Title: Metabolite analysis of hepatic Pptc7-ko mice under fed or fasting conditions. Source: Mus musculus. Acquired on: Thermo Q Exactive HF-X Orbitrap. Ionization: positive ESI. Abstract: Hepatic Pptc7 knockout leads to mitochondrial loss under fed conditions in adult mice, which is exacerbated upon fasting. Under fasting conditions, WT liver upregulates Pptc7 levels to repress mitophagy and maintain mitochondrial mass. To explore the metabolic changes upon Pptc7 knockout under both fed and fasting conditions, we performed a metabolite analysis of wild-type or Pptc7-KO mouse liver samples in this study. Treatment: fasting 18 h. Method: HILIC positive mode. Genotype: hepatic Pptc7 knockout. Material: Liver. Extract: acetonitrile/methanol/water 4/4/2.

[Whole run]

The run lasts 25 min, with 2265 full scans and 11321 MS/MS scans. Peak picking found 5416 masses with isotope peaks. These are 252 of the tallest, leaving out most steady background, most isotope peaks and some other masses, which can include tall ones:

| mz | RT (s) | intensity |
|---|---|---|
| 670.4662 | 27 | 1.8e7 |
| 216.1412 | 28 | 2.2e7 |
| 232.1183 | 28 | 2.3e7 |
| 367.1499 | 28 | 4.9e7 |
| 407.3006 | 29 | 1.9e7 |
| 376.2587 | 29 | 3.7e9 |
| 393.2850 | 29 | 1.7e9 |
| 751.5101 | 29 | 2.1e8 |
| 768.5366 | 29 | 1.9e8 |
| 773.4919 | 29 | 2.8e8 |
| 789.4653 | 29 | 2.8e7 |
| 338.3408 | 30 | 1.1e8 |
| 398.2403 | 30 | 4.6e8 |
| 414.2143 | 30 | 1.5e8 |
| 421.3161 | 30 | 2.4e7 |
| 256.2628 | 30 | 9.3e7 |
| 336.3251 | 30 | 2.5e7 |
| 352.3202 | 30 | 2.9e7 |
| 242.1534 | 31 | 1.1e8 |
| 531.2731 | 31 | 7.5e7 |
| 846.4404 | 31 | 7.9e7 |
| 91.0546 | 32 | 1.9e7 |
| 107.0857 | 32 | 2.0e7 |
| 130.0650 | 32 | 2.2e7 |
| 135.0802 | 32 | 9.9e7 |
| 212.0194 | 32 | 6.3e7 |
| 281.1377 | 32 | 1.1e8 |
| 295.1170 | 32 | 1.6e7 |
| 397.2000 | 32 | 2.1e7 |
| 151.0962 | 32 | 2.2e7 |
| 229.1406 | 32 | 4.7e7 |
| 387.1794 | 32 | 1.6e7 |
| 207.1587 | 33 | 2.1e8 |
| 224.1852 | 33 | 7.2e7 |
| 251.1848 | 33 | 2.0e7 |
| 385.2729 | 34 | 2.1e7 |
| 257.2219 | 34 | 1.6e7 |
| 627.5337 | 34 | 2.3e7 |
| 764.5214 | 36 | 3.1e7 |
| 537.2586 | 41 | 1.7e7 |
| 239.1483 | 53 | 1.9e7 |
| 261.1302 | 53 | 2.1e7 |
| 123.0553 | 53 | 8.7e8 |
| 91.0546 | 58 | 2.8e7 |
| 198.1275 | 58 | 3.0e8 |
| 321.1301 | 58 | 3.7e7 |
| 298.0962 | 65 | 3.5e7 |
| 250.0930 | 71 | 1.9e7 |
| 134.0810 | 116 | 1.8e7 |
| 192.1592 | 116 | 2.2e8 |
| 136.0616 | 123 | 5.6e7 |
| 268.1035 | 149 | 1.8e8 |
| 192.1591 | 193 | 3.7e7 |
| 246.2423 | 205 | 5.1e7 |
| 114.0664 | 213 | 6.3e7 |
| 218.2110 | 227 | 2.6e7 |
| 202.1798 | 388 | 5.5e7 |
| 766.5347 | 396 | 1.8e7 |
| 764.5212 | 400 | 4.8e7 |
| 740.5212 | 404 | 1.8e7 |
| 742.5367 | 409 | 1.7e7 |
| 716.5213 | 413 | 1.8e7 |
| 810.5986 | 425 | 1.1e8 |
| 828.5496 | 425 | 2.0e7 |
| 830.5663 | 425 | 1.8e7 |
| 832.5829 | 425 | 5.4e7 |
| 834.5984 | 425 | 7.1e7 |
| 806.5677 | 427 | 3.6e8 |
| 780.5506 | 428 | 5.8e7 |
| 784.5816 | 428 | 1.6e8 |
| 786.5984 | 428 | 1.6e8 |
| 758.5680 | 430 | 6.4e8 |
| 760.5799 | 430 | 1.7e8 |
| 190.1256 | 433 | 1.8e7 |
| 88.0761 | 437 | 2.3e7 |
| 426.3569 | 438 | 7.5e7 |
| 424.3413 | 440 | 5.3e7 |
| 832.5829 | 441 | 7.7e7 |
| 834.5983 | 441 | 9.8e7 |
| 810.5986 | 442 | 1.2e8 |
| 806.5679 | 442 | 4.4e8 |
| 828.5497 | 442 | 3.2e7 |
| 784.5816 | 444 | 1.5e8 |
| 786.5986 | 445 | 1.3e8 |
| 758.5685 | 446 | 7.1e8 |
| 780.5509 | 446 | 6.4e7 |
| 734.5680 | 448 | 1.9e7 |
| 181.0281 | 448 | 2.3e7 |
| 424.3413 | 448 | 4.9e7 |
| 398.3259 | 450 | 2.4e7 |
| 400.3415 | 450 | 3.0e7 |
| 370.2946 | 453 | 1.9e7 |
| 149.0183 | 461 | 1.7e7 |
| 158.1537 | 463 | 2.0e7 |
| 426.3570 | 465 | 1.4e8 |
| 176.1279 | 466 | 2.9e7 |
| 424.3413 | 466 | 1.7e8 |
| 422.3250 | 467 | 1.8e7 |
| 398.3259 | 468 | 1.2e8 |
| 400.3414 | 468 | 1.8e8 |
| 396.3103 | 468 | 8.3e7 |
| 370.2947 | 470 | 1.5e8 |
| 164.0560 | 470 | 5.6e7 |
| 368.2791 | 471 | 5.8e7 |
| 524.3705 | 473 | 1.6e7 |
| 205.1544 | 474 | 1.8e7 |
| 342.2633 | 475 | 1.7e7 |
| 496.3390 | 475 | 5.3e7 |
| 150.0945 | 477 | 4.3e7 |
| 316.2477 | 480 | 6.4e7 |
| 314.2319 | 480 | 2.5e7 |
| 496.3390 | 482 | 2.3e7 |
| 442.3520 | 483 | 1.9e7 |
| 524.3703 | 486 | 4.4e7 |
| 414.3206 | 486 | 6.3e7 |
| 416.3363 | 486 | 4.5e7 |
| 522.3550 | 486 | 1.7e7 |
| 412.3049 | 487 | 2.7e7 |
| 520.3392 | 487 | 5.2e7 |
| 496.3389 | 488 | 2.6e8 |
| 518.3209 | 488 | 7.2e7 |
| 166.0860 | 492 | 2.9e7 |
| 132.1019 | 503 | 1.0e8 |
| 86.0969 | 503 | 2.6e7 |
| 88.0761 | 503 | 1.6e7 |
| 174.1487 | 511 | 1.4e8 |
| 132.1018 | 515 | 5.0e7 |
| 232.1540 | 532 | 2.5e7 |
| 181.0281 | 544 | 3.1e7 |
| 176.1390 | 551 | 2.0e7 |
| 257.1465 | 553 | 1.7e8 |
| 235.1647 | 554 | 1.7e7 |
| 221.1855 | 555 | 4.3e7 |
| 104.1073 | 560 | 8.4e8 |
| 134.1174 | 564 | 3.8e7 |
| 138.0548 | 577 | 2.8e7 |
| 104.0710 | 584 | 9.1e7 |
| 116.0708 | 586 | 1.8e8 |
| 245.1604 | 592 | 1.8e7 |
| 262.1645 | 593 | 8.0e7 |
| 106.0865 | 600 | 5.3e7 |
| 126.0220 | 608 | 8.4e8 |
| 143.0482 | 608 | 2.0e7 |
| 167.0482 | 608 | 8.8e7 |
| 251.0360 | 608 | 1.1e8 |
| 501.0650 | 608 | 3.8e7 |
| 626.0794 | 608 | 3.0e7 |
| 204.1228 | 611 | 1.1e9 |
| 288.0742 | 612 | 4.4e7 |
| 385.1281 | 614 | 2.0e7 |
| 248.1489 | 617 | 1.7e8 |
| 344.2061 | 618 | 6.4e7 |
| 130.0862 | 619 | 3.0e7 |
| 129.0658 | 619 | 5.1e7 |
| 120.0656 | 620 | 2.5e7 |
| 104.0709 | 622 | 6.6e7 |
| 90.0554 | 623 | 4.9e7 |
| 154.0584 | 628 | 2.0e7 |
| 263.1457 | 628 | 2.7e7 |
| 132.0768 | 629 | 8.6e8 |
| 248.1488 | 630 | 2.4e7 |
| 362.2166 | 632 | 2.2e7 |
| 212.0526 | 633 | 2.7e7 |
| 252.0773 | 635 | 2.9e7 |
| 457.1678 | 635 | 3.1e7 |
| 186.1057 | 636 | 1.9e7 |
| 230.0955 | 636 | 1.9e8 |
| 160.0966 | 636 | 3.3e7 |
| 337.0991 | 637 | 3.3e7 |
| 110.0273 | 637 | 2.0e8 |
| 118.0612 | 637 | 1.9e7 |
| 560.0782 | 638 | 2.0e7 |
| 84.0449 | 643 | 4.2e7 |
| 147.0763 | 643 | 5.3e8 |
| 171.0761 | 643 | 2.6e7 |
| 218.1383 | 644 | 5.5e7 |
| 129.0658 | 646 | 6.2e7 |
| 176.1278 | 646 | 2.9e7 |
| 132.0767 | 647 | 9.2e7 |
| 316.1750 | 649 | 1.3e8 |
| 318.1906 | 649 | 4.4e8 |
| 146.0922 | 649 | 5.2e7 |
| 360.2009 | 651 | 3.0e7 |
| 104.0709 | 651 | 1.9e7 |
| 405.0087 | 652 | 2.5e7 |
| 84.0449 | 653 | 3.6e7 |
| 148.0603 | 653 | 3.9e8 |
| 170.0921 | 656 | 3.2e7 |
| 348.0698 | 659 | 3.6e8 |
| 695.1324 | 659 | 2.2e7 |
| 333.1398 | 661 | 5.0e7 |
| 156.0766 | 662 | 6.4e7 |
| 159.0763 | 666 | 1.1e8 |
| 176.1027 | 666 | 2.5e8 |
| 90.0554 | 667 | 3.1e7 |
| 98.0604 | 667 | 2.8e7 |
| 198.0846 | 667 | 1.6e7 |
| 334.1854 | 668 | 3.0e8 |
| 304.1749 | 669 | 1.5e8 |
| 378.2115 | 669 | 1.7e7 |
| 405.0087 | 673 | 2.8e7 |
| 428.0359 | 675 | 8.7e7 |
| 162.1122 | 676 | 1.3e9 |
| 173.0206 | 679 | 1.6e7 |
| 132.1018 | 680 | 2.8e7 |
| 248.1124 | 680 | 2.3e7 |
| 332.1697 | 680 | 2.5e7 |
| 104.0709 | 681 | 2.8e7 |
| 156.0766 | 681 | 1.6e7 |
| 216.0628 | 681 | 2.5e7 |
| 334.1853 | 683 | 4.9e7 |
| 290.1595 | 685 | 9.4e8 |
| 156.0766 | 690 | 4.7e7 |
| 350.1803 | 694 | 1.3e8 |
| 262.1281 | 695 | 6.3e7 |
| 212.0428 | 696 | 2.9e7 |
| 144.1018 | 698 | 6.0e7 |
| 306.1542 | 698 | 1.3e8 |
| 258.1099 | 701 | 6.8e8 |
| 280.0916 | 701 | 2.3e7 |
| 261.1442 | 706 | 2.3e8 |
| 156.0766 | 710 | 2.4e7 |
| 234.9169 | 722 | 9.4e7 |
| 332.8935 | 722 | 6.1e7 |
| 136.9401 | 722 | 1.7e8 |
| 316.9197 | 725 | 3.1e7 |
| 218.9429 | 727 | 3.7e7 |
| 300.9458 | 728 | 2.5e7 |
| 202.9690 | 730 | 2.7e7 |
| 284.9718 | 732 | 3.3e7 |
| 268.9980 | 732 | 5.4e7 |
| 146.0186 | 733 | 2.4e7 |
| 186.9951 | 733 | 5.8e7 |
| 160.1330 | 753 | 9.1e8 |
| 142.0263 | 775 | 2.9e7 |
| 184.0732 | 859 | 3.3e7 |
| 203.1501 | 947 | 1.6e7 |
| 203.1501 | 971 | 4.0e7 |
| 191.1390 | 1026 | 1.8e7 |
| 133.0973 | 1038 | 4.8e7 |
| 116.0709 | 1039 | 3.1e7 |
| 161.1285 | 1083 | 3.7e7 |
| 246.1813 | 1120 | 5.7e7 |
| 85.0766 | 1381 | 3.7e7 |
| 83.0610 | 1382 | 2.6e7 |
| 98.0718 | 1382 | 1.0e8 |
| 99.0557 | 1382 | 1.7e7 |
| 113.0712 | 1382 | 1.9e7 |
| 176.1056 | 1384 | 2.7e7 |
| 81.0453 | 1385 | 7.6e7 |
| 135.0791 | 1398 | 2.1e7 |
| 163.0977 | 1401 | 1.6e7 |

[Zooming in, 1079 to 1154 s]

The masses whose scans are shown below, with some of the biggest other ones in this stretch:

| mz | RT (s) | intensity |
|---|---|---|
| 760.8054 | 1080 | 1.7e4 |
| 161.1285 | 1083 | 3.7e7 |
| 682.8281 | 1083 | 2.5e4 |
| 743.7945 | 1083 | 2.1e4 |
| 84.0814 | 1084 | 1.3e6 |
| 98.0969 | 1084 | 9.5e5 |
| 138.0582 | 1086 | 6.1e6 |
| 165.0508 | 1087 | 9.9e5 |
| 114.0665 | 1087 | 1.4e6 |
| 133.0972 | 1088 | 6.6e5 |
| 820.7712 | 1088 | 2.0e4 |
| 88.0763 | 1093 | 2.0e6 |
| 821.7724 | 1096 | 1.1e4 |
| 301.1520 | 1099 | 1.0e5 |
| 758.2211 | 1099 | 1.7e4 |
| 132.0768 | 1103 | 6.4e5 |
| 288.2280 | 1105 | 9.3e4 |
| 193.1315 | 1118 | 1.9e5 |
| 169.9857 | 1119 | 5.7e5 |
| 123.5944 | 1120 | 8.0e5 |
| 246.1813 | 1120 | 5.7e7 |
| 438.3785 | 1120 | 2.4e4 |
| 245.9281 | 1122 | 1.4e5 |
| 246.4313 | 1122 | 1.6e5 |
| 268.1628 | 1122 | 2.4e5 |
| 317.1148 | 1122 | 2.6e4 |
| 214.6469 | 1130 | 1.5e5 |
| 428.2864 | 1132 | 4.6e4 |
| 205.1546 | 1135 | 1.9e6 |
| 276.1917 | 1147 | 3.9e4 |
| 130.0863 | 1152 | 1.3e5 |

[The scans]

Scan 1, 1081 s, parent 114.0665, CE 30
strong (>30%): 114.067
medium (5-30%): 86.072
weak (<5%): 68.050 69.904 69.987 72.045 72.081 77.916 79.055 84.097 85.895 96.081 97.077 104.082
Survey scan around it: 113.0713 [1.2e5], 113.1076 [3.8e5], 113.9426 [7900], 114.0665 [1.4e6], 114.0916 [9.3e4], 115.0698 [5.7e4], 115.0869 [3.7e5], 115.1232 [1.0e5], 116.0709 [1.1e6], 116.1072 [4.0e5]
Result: [M+H]+ of C4H7N3O; a weak lead is Creatinine, CN1CC(=O)NC1=N or something close to it. Confidence 0.53. Class: Carboxylic acids and derivatives.
Ranked candidates: Creatinine, CN1CC(=O)NC1=N as [M+H]+, p=0.38 | Creatine, CN(CC(=O)O)C(=N)N as [M+H-H2O]+, p=0.07 | none of these, p=0.55
Peak assignments: 114.067: C4H8N3O+ precursor | 86.072: C3H8N3+ | 72.045: C3H6NO+

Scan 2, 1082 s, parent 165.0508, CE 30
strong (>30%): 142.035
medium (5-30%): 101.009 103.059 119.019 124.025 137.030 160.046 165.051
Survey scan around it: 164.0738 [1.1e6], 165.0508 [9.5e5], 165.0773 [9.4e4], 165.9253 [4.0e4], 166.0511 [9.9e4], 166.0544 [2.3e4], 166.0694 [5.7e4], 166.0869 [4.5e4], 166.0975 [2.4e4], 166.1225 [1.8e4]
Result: Reads as magnesium adduct ion (MgC6H9N2O2+). Confidence 0.94.

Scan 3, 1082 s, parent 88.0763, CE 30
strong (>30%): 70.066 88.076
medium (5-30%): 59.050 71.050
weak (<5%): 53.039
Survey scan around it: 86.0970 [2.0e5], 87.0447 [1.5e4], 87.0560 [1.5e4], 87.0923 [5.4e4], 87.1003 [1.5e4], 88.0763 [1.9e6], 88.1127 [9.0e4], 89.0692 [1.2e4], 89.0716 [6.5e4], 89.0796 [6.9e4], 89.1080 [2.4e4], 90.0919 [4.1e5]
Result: Ion C4H10NO+, likely [M+H]+ of C4H9NO; structure open. Confidence 0.87.
Ranked candidates for C4H9NO [M+H]+: 3-aminobut-3-en-2-ol, C=C(N)C(C)O, p=0.12 | 1-aminobut-3-en-1-ol, C=CCC(N)O, p=0.04 | 2-methylazetidin-2-ol, CC1(O)CCN1, p=0.04 | none of these, p=0.80
Peak assignments: 88.076: C4H10NO+ precursor | 71.050: C4H7O+ | 70.066: C4H8N+ | 59.050: C3H7O+ | 53.039: C4H5+

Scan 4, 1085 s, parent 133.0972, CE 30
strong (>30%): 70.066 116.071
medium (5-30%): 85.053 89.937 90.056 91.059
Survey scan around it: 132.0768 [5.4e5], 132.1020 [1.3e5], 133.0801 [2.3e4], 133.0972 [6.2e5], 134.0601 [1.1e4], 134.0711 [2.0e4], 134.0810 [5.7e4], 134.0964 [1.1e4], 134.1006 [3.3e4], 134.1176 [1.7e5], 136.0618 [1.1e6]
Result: Likely Ornithine, NCCCC(N)C(=O)O (C5H12N2O2, [M+H]+). Confidence 0.81. Class: Carboxylic acids and derivatives.
Ranked candidates for C5H12N2O2 [M+H]+: Ornithine, NCCCC(N)C(=O)O, p=0.81 | none of these, p=0.19
Peak assignments: 116.071: C5H10NO2+ | 90.056: C3H8NO2+ | 70.066: C4H8N+

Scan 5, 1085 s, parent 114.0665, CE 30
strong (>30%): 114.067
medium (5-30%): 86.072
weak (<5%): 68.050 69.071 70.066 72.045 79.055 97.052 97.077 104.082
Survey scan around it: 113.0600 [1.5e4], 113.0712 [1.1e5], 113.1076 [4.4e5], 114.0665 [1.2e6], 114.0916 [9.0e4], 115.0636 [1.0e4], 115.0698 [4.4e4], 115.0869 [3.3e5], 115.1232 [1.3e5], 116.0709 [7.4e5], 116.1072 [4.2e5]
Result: [M+H]+ of C4H7N3O; a weak lead is Creatinine, CN1CC(=O)NC1=N or something close to it. Confidence 0.53. Class: Carboxylic acids and derivatives.
Ranked candidates: Creatinine, CN1CC(=O)NC1=N as [M+H]+, p=0.38 | Creatine, CN(CC(=O)O)C(=N)N as [M+H-H2O]+, p=0.07 | none of these, p=0.55
Peak assignments: 114.067: C4H8N3O+ precursor | 86.072: C3H8N3+ | 72.045: C3H6NO+

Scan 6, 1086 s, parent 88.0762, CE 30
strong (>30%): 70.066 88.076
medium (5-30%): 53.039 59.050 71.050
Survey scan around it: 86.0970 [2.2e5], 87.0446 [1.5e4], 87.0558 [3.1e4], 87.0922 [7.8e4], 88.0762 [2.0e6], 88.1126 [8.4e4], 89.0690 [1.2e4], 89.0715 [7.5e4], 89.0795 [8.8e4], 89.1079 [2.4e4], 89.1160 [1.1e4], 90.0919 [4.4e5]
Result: Ion C4H10NO+, likely [M+H]+ of C4H9NO; structure open. Confidence 0.87.
Ranked candidates for C4H9NO [M+H]+: 3-aminobut-3-en-2-ol, C=C(N)C(C)O, p=0.12 | 1-aminobut-3-en-1-ol, C=CCC(N)O, p=0.04 | 2-methylazetidin-2-ol, CC1(O)CCN1, p=0.04 | none of these, p=0.80
Peak assignments: 88.076: C4H10NO+ precursor | 71.050: C4H7O+ | 70.066: C4H8N+ | 59.050: C3H7O+ | 53.039: C4H5+

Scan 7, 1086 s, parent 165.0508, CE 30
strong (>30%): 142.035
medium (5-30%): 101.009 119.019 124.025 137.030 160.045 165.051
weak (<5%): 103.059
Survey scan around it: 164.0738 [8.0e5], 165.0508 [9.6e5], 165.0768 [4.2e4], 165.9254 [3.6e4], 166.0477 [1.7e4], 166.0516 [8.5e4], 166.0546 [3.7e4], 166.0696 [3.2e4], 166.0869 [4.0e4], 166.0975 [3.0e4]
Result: Reads as magnesium adduct ion (MgC6H9N2O2+). Confidence 0.94.

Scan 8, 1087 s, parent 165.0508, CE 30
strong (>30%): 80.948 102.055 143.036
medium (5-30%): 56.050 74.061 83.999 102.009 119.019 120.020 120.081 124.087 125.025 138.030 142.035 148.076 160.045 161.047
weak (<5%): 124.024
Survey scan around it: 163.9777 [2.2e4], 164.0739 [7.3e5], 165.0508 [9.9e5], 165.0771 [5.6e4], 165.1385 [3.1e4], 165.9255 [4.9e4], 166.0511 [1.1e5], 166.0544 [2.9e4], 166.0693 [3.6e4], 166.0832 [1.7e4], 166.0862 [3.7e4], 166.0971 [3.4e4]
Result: Reads as magnesium adduct ion (MgC6H9N2O2+). This scan alone may not settle the call. Confidence 0.92.

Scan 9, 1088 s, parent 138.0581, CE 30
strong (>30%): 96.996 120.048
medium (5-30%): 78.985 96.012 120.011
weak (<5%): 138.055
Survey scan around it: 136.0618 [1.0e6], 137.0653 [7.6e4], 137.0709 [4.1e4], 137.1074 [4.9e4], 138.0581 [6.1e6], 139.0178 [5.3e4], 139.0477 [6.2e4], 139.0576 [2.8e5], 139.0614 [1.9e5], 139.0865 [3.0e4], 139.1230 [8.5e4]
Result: Losses from the precursor: H2O to 120.048, C3H9N to 78.985. No formula scored well. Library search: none.

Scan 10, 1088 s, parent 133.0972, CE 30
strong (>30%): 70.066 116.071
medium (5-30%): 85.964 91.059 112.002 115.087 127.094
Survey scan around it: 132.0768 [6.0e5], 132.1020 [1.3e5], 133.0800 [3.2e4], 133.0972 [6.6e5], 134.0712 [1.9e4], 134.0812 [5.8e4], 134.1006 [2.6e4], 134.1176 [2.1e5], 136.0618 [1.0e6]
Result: Likely Ornithine, NCCCC(N)C(=O)O (C5H12N2O2, [M+H]+). Confidence 0.82. Class: Carboxylic acids and derivatives.
Ranked candidates for C5H12N2O2 [M+H]+: Ornithine, NCCCC(N)C(=O)O, p=0.82 | none of these, p=0.18
Peak assignments: 116.071: C5H10NO2+ | 115.087: C5H11N2O+ | 70.066: C4H8N+

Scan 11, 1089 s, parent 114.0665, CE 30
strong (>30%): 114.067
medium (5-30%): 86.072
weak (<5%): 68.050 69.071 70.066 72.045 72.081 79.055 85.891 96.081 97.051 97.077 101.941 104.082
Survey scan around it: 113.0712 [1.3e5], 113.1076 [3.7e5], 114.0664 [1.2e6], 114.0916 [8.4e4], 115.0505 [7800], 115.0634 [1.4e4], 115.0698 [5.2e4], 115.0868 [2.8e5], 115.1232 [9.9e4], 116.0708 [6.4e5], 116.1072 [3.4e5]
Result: [M+H]+ of C4H7N3O; a weak lead is Creatinine, CN1CC(=O)NC1=N or something close to it. Confidence 0.54. Class: Carboxylic acids and derivatives.
Ranked candidates: Creatinine, CN1CC(=O)NC1=N as [M+H]+, p=0.38 | Creatine, CN(CC(=O)O)C(=N)N as [M+H-H2O]+, p=0.07 | none of these, p=0.55
Peak assignments: 114.067: C4H8N3O+ precursor | 86.072: C3H8N3+ | 72.045: C3H6NO+

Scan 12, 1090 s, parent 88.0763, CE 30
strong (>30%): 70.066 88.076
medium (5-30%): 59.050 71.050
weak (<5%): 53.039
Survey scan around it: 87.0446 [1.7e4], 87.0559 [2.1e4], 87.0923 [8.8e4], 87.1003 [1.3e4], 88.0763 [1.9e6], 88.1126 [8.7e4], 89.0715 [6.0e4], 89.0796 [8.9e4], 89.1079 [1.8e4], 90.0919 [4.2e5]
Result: Ion C4H10NO+, likely [M+H]+ of C4H9NO; structure open. Confidence 0.87.
Ranked candidates for C4H9NO [M+H]+: 3-aminobut-3-en-2-ol, C=C(N)C(C)O, p=0.12 | 1-aminobut-3-en-1-ol, C=CCC(N)O, p=0.04 | 2-methylazetidin-2-ol, CC1(O)CCN1, p=0.04 | none of these, p=0.80
Peak assignments: 88.076: C4H10NO+ precursor | 71.050: C4H7O+ | 70.066: C4H8N+ | 59.050: C3H7O+ | 53.039: C4H5+

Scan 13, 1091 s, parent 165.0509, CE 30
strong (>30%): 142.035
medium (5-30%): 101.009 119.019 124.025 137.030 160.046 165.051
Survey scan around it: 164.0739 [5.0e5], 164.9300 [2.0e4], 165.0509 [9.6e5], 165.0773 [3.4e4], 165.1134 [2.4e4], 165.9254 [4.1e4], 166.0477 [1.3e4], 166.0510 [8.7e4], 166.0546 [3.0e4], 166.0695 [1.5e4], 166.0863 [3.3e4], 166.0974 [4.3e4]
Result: Reads as magnesium adduct ion (MgC6H9N2O2+). Confidence 0.94.

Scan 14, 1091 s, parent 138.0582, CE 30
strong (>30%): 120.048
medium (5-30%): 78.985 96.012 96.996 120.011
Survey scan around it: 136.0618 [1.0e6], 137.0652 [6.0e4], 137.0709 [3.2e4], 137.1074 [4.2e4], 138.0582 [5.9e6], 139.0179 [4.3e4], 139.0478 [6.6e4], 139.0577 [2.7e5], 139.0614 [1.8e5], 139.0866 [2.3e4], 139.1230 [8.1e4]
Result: Losses from the precursor: H2O to 120.048. Ranked ion formulas (unconfirmed): C4H12NO2S+ 0.86. The first would be C4H11NO2S as [M+H]+. Under C4H12NO2S+: fragments: 120.048 C4H10NOS+, 96.012 CH6NO2S+, 78.985 CH3O2S+. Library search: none.

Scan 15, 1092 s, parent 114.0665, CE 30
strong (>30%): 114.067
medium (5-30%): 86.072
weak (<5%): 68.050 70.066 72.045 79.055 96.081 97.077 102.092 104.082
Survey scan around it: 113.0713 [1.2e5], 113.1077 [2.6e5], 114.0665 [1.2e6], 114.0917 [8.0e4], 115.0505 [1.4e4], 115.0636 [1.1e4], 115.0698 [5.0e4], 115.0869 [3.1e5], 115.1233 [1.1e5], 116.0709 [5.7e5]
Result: [M+H]+ of C4H7N3O; a weak lead is Creatinine, CN1CC(=O)NC1=N or something close to it. Confidence 0.53. Class: Carboxylic acids and derivatives.
Ranked candidates: Creatinine, CN1CC(=O)NC1=N as [M+H]+, p=0.38 | Creatine, CN(CC(=O)O)C(=N)N as [M+H-H2O]+, p=0.07 | none of these, p=0.55
Peak assignments: 114.067: C4H8N3O+ precursor | 86.072: C3H8N3+ | 72.045: C3H6NO+

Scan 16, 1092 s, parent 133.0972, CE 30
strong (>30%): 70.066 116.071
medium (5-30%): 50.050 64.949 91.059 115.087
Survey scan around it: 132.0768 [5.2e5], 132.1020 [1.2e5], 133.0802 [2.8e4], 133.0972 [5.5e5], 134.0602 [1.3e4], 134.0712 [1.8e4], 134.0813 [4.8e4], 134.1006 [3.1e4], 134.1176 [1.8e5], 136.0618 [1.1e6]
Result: Likely Ornithine, NCCCC(N)C(=O)O (C5H12N2O2, [M+H]+). Confidence 0.82. Class: Carboxylic acids and derivatives.
Ranked candidates for C5H12N2O2 [M+H]+: Ornithine, NCCCC(N)C(=O)O, p=0.82 | none of these, p=0.18
Peak assignments: 116.071: C5H10NO2+ | 115.087: C5H11N2O+ | 70.066: C4H8N+

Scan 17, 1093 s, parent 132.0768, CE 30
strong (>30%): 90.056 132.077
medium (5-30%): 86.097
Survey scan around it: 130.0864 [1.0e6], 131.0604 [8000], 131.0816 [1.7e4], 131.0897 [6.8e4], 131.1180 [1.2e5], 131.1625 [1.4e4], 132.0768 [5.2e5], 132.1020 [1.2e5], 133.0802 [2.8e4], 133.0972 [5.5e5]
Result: Likely Creatine, CN(CC(=O)O)C(=N)N (C4H9N3O2, [M+H]+). Confidence 0.88. Class: Carboxylic acids and derivatives.
Ranked candidates for C4H9N3O2 [M+H]+: Creatine, CN(CC(=O)O)C(=N)N, p=0.88 | none of these, p=0.12
Peak assignments: 132.077: C4H10N3O2+ precursor | 90.056: C3H8NO2+

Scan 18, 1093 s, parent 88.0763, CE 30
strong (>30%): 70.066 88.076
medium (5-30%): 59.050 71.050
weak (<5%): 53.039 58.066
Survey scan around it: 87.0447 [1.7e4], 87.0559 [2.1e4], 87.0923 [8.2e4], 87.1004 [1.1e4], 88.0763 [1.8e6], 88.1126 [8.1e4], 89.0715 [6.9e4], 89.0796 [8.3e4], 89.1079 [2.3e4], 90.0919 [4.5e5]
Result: Ion C4H10NO+, likely [M+H]+ of C4H9NO; structure open. Confidence 0.87.
Ranked candidates for C4H9NO [M+H]+: 3-aminobut-3-en-2-ol, C=C(N)C(C)O, p=0.12 | 1-aminobut-3-en-1-ol, C=CCC(N)O, p=0.04 | 2-methylazetidin-2-ol, CC1(O)CCN1, p=0.04 | none of these, p=0.80
Peak assignments: 88.076: C4H10NO+ precursor | 71.050: C4H7O+ | 70.066: C4H8N+ | 59.050: C3H7O+ | 58.066: C3H8N+ | 53.039: C4H5+

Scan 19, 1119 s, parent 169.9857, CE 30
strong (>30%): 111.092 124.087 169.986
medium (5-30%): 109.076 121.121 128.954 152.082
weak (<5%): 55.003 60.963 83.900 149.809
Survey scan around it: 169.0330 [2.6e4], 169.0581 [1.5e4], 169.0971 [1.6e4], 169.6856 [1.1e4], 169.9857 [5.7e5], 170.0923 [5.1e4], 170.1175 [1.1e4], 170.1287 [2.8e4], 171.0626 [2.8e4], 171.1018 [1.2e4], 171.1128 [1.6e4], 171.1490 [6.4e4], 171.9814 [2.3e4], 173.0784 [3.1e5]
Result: No formula scored well. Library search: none.

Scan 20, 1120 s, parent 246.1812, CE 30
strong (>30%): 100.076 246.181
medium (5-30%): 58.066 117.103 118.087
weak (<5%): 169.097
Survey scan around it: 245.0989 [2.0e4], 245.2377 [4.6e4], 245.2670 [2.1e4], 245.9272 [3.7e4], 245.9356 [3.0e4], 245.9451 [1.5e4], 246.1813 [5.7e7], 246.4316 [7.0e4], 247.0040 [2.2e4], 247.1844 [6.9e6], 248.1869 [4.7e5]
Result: Ion C11H24N3O3+, likely [M]+ of C11H24N3O3; structure open. Confidence 0.71. Class: Carboxylic acids and derivatives.
Ranked candidates for C11H24N3O3 [M]+: C[N+](C)(C)CC(=O)NCCCCC(N)C(=O)O, p=0.22 | C[N+](C)(C)CC(=O)NC(CCCCN)C(=O)O (in silico), p=0.12 | none of these, p=0.66
Peak assignments: 246.181: C11H24N3O3+ precursor | 169.097: C8H13N2O2+ | 118.087: C5H12NO2+ | 117.103: C5H13N2O+ | 100.076: C5H10NO+ | 58.066: C3H8N+

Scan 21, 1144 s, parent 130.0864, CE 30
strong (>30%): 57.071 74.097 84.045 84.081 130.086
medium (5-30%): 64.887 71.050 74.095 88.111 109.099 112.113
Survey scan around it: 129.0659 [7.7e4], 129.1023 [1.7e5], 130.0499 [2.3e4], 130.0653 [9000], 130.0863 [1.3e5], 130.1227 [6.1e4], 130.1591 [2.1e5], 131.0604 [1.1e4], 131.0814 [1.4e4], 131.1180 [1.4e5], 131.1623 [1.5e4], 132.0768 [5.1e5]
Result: Ion C6H12NO2+, likely [M+H]+ of C6H11NO2; structure open. Confidence 0.89. The spectrum may be mixed.
Ranked candidates for C6H11NO2 [M+H]+: Pipecolic acid, O=C(O)C1CCCCN1, p=0.20 | cycloleucine, NC1(C(=O)O)CCCC1, p=0.04 | 2-imino-3-methylpentanoic acid, CCC(C)C(=N)C(=O)O, p=0.04 | N-(2-methylpropyl)-2-oxoacetamide, CC(C)CNC(=O)C=O, p=0.03 | none of these, p=0.69
Peak assignments: 130.086: C6H12NO2+ precursor | 84.081: C5H10N+ | 84.045: C4H6NO+ | 74.097: C4H12N+ | 71.050: C4H7O+ | 57.071: C4H9+

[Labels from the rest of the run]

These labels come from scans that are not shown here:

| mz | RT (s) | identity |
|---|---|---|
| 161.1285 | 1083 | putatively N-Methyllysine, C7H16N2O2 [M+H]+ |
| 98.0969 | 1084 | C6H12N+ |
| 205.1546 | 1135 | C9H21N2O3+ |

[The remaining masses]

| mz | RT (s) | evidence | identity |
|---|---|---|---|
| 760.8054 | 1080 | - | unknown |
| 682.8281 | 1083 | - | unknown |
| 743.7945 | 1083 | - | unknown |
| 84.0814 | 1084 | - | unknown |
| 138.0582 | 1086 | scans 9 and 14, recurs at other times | unknown (perhaps background, or a peak's tail) |
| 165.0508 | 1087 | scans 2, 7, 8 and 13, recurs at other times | probably a magnesium adduct ion (perhaps background, or a peak's tail) |
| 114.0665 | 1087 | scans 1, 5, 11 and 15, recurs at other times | tentatively Creatinine or an isomer, C4H7N3O [M+H]+ (perhaps background, or a peak's tail) |
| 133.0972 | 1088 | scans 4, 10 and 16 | likely Ornithine, C5H12N2O2 [M+H]+ |
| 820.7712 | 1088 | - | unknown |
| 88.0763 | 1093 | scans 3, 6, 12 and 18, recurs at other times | probably C4H9NO [M+H]+ (perhaps background, or a peak's tail) |
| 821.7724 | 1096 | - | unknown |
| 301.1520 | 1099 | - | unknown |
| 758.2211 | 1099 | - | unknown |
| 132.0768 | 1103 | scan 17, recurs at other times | likely Creatine, C4H9N3O2 [M+H]+ (perhaps background, or a peak's tail) |
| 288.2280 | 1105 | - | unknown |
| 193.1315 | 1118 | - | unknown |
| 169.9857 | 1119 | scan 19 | unknown |
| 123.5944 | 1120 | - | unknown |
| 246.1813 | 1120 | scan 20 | probably C11H24N3O3 [M]+ |
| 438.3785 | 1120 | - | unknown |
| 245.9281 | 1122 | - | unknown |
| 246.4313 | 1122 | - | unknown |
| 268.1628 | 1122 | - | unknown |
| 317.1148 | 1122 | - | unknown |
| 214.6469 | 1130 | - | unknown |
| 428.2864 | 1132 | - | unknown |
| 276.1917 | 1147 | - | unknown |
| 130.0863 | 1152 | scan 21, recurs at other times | probably C6H11NO2 [M+H]+ (the spectrum may be mixed) (perhaps background, or a peak's tail) |